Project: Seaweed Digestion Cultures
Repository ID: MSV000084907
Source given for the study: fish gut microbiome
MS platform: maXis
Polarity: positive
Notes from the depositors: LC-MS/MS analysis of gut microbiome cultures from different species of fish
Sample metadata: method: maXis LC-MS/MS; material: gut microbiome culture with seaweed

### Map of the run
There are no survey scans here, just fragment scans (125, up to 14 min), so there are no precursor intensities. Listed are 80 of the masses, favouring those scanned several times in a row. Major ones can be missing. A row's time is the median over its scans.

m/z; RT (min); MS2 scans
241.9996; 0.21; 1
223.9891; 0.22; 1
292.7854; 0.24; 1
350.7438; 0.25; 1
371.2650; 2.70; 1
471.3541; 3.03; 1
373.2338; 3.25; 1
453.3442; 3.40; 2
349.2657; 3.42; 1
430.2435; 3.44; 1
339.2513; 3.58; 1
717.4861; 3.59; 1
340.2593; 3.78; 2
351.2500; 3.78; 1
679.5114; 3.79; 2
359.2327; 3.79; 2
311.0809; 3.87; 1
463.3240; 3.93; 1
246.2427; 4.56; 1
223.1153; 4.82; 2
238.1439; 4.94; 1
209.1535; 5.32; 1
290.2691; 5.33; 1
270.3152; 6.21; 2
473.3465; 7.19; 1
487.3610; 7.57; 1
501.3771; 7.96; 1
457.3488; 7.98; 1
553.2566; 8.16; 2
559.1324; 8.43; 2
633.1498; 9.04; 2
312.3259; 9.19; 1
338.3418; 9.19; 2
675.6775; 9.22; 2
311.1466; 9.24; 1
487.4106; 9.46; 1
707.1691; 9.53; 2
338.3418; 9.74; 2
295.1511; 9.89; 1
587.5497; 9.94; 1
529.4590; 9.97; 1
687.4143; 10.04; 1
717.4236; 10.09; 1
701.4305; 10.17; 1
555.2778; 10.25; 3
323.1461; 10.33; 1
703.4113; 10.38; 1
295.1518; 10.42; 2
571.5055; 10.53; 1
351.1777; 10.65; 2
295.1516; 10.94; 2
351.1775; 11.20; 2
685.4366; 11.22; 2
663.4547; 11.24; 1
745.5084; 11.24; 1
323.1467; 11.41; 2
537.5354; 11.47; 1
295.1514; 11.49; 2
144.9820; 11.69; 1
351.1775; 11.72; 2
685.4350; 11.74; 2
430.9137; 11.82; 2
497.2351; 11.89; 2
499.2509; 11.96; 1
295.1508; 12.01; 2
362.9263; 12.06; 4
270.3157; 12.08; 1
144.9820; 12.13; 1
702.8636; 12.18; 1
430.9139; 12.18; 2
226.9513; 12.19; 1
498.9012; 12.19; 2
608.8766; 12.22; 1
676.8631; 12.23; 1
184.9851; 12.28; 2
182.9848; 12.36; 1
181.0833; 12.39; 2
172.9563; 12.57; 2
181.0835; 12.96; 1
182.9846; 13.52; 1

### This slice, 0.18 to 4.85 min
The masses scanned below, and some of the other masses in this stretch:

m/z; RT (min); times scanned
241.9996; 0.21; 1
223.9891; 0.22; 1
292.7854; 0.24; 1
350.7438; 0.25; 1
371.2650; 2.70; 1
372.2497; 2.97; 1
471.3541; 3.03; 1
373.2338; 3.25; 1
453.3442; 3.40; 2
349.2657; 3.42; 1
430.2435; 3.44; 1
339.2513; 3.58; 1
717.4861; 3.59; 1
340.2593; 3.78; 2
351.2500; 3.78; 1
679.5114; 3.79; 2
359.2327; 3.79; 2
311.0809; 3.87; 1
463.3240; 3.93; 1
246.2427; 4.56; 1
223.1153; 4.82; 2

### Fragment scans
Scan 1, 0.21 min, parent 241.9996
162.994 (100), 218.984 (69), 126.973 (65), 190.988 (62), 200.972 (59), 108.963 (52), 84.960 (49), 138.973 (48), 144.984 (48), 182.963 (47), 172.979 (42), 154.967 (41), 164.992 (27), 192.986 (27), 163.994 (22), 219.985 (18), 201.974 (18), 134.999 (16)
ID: Likely inorganic or metal-containing ion.

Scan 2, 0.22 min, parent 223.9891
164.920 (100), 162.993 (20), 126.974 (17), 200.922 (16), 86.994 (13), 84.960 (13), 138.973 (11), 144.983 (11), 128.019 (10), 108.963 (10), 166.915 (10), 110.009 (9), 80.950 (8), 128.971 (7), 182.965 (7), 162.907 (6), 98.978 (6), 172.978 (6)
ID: Likely inorganic or metal-containing ion. This scan alone may not settle the call.

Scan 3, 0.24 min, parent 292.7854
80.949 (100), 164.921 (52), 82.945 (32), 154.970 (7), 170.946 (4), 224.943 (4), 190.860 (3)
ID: Likely inorganic or metal-containing ion.

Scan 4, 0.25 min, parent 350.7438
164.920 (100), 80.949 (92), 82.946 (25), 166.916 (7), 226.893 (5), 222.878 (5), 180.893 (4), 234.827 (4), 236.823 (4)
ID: Likely inorganic or metal-containing ion.

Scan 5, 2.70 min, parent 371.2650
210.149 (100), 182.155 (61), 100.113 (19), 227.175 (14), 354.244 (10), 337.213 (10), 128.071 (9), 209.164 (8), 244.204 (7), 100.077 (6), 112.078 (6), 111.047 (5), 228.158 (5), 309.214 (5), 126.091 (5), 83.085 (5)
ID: [M+H]+ of C18H34N4O4, probably N'-[6-[(6-amino-6-oxohexanoyl)amino]hexyl]hexanediamide, NC(=O)CCCCC(=O)NCCCCCCNC(=O)CCCCC(N)=O.
Peaks: 83.085: C6H11+ | 100.077: C5H10NO+ | 100.113: C6H14N+ | 126.091: C7H12NO+ | 128.071: C6H10NO2+ | 182.155: C11H20NO+ (C7H15N3O3 lost) | 209.164: C12H21N2O+ (C6H14N2O3 lost) | 210.149: C12H20NO2+ (C6H15N3O2 lost) | 227.175: C12H23N2O2+ (C6H12N2O2 lost)
Ranked candidates for C18H34N4O4 [M+H]+: N'-[6-[(6-amino-6-oxohexanoyl)amino]hexyl]hexanediamide, NC(=O)CCCCC(=O)NCCCCCCNC(=O)CCCCC(N)=O (0.75) | none of these (0.25)

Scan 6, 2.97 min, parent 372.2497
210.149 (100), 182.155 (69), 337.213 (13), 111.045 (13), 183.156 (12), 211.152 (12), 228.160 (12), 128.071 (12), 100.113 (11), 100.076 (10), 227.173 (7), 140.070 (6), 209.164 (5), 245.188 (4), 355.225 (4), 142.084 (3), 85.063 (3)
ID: Tentative composition C18H34N3O5+.
Peaks: 100.076: C5H10NO+ | 100.113: C6H14N+ | 111.045: C6H7O2+ | 128.071: C6H10NO2+ | 140.070: C7H10NO2+ | 182.155: C11H20NO+ (C7H14N2O4 lost) | 209.164: C12H21N2O+ (C6H13NO4 lost) | 210.149: C12H20NO2+ (C6H14N2O3 lost) | 228.160: C12H22NO3+ (C6H12N2O2 lost) | 337.213: C18H29N2O4+ (H2O + NH3 lost)
Ranked candidates for C18H33N3O5 [M+H]+: NC(=O)CCCCC(=O)NCCCCCCNC(=O)CCCCC(=O)O (in silico) (0.14) | none of these (0.86)

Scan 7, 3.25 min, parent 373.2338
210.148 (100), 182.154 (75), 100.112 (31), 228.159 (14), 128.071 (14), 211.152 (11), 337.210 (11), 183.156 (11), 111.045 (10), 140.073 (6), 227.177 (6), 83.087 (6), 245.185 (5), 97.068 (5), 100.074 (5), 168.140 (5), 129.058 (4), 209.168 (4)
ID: [M+H]+ of C18H32N2O6, probably O=C(O)CCCCC(=O)NCCCCCCNC(=O)CCCCC(=O)O.
Peaks: 83.087: C6H11+ | 100.112: C6H14N+ | 111.045: C6H7O2+ | 128.071: C6H10NO2+ | 182.154: C11H20NO+ (C7H13NO5 lost) | 210.148: C12H20NO2+ (C6H13NO4 lost) | 227.177: C12H23N2O2+ (C6H10O4 lost) | 228.159: C12H22NO3+ (C6H11NO3 lost) | 245.185: C12H25N2O3+ (C6H8O3 lost)
Ranked candidates for C18H32N2O6 [M+H]+: O=C(O)CCCCC(=O)NCCCCCCNC(=O)CCCCC(=O)O (0.78) | none of these (0.22)

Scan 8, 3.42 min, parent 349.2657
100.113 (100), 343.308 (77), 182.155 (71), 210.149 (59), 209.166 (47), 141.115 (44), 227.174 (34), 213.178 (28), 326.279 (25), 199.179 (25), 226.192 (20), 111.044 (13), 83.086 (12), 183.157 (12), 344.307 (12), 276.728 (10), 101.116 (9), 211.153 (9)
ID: By mass alone: 100.113 C6H14N+, 83.086 C6H11+.

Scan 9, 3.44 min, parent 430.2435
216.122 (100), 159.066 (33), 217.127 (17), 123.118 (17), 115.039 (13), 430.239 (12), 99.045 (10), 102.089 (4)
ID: [M+H]+ of C21H35NO8, probably COC(=O)CCC(=O)OCCN1C(C)(C)CC(OC(=O)CCC(=O)OC)CC1(C)C.
Peaks: 99.045: C5H7O2+ | 115.039: C5H7O3+ | 123.118: C9H15+ | 159.066: C7H11O4+ | 216.122: C10H18NO4+
Ranked candidates for C21H35NO8 [M+H]+: COC(=O)CCC(=O)OCCN1C(C)(C)CC(OC(=O)CCC(=O)OC)CC1(C)C (0.78) | none of these (0.22)

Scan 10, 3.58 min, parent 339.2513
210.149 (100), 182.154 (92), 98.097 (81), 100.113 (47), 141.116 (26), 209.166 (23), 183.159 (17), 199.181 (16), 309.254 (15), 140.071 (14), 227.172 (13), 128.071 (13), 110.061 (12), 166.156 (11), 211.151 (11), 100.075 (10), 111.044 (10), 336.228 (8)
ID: By mass alone: 100.113 C6H14N+, 98.097 C6H12N+.

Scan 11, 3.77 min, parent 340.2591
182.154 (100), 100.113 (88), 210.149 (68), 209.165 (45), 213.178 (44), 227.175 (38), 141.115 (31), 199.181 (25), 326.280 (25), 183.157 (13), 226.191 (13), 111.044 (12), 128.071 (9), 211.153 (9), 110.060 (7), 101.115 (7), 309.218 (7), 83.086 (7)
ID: Tentative composition C18H34N3O3+.
Peaks: 83.086: C6H11+ | 100.113: C6H14N+ | 110.060: C6H8NO+ | 111.044: C6H7O2+ | 128.071: C6H10NO2+ | 182.154: C11H20NO+ (C7H14N2O2 lost) | 199.181: C11H23N2O+ (C7H11NO2 lost) | 209.165: C12H21N2O+ (C6H13NO2 lost) | 210.149: C12H20NO2+ (C6H14N2O lost) | 226.191: C12H24N3O+ (C6H10O2 lost) | 227.175: C12H23N2O2+ (C6H11NO lost) | 309.218: C17H29N2O3+ (CH5N lost)
Ranked candidates for C18H33N3O3 [M+H]+: O=C1CCCCCNC(=O)CCCCC(=O)NCCCCCCN1 (in silico) (0.23) | none of these (0.77)

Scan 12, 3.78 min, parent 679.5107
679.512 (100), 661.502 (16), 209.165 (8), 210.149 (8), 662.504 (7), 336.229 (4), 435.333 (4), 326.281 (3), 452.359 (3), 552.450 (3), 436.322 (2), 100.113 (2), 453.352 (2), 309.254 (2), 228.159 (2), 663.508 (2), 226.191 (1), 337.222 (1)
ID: [M+H]+ of C36H66N6O6; best candidate, uncertain: O=C1CCCCC(=O)NCCCCCCNC(=O)CCCCC(=O)NCCCCCCNC(=O)CCCCC(=O)NCCCCCCN1.
Peaks: 100.113: C6H14N+ | 209.165: C12H21N2O+ | 210.149: C12H20NO2+ | 226.191: C12H24N3O+ | 228.159: C12H22NO3+ | 309.254: C18H33N2O2+ | 326.281: C18H36N3O2+ | 336.229: C18H30N3O3+ | 436.322: C24H42N3O4+ | 452.359: C24H46N5O3+ | 661.502: C36H65N6O5+ (H2O lost) | 679.512: precursor
Ranked candidates for C36H66N6O6 [M+H]+: O=C1CCCCC(=O)NCCCCCCNC(=O)CCCCC(=O)NCCCCCCNC(=O)CCCCC(=O)NCCCCCCN1 (0.60) | none of these (0.40)

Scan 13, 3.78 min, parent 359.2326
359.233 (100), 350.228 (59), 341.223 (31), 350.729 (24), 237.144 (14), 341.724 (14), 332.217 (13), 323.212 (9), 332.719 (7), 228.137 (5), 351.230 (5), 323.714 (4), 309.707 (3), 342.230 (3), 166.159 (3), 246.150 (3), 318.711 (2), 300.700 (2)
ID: Mass differences fit H2O to 341.223, 2 H2O to 323.212.

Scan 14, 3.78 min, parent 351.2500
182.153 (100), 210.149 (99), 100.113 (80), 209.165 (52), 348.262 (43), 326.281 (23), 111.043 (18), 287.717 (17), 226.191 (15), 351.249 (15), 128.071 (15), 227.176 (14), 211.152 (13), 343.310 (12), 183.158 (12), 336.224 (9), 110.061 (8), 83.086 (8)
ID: By mass alone: 100.113 C6H14N+, 83.086 C6H11+.

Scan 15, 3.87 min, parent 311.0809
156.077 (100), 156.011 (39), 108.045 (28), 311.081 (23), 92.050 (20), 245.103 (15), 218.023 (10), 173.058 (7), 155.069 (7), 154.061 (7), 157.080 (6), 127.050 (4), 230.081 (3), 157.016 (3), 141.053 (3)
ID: [M+H]+ of C12H14N4O4S, probably Sulfadimethoxine, COc1cc(NS(=O)(=O)c2ccc(N)cc2)nc(OC)n1.
Peaks: 92.050: C6H6N+ | 108.045: C6H6NO+ | 154.061: C6H8N3O2+ (C6H7NO2S lost) | 156.011: C6H6NO2S+ (C6H9N3O2 lost) | 156.077: C6H10N3O2+ (C6H5NO2S lost) | 218.023: C6H8N3O4S+ (C6H7N lost) | 245.103: C12H13N4O2+ (H2O2S lost) | 311.081: precursor
Ranked candidates for C12H14N4O4S [M+H]+: Sulfadimethoxine, COc1cc(NS(=O)(=O)c2ccc(N)cc2)nc(OC)n1 (0.79) | sulphamoprine, COc1cc(OC)nc(NS(=O)(=O)c2ccc(N)cc2)n1 (0.09) | Sulfadoxine, COc1ncnc(NS(=O)(=O)c2ccc(N)cc2)c1OC (0.05) | none of these (0.07)

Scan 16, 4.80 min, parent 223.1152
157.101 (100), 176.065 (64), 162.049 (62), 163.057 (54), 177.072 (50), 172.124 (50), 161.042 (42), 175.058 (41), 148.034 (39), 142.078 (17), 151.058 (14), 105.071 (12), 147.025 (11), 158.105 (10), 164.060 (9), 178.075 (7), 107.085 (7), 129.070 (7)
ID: Tentative composition C13H19OS+.
Peaks: 105.071: C8H9+ (C5H10OS lost) | 107.085: C8H11+ (C5H8OS lost) | 129.070: C10H9+ | 151.058: C9H11S+ (C4H8O lost) | 157.101: C12H13+ | 161.042: C10H9S+ | 163.057: C10H11S+ (C3H8O lost) | 175.058: C11H11S+ | 177.072: C11H13S+ (C2H6O lost)

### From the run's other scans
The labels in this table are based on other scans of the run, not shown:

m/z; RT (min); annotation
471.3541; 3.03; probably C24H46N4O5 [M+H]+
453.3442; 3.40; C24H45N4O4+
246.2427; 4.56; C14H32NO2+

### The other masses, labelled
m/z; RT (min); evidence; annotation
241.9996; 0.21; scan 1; probably an inorganic or metal-containing ion
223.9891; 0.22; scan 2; probably an inorganic or metal-containing ion
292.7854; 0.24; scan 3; probably an inorganic or metal-containing ion
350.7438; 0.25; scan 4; probably an inorganic or metal-containing ion
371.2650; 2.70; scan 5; likely N'-[6-[(6-amino-6-oxohexanoyl)amino]hexyl]hexanediamide, C18H34N4O4 [M+H]+, usually a lab contaminant
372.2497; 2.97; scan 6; tentatively C18H34N3O5+
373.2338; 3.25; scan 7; likely O=C(O)CCCCC(=O)NCCCCCCNC(=O)CCCCC(=O)O, C18H32N2O6 [M+H]+, usually a lab contaminant
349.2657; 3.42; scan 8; no label
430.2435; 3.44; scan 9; likely COC(=O)CCC(=O)OCCN1C(C)(C)CC(OC(=O)CCC(=O)OC)CC1(C)C, C21H35NO8 [M+H]+, usually a lab contaminant
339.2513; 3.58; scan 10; no label
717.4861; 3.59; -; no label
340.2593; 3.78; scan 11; tentatively C18H34N3O3+
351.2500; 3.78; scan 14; no label
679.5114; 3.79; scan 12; tentatively O=C1CCCCC(=O)NCCCCCCNC(=O)CCCCC(=O)NCCCCCCNC(=O)CCCCC(=O)NCCCCCCN1, C36H66N6O6 [M+H]+, usually a lab contaminant
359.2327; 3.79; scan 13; no label
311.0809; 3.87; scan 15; likely Sulfadimethoxine, C12H14N4O4S [M+H]+, often an added standard
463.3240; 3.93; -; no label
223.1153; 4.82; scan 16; tentatively C13H19OS+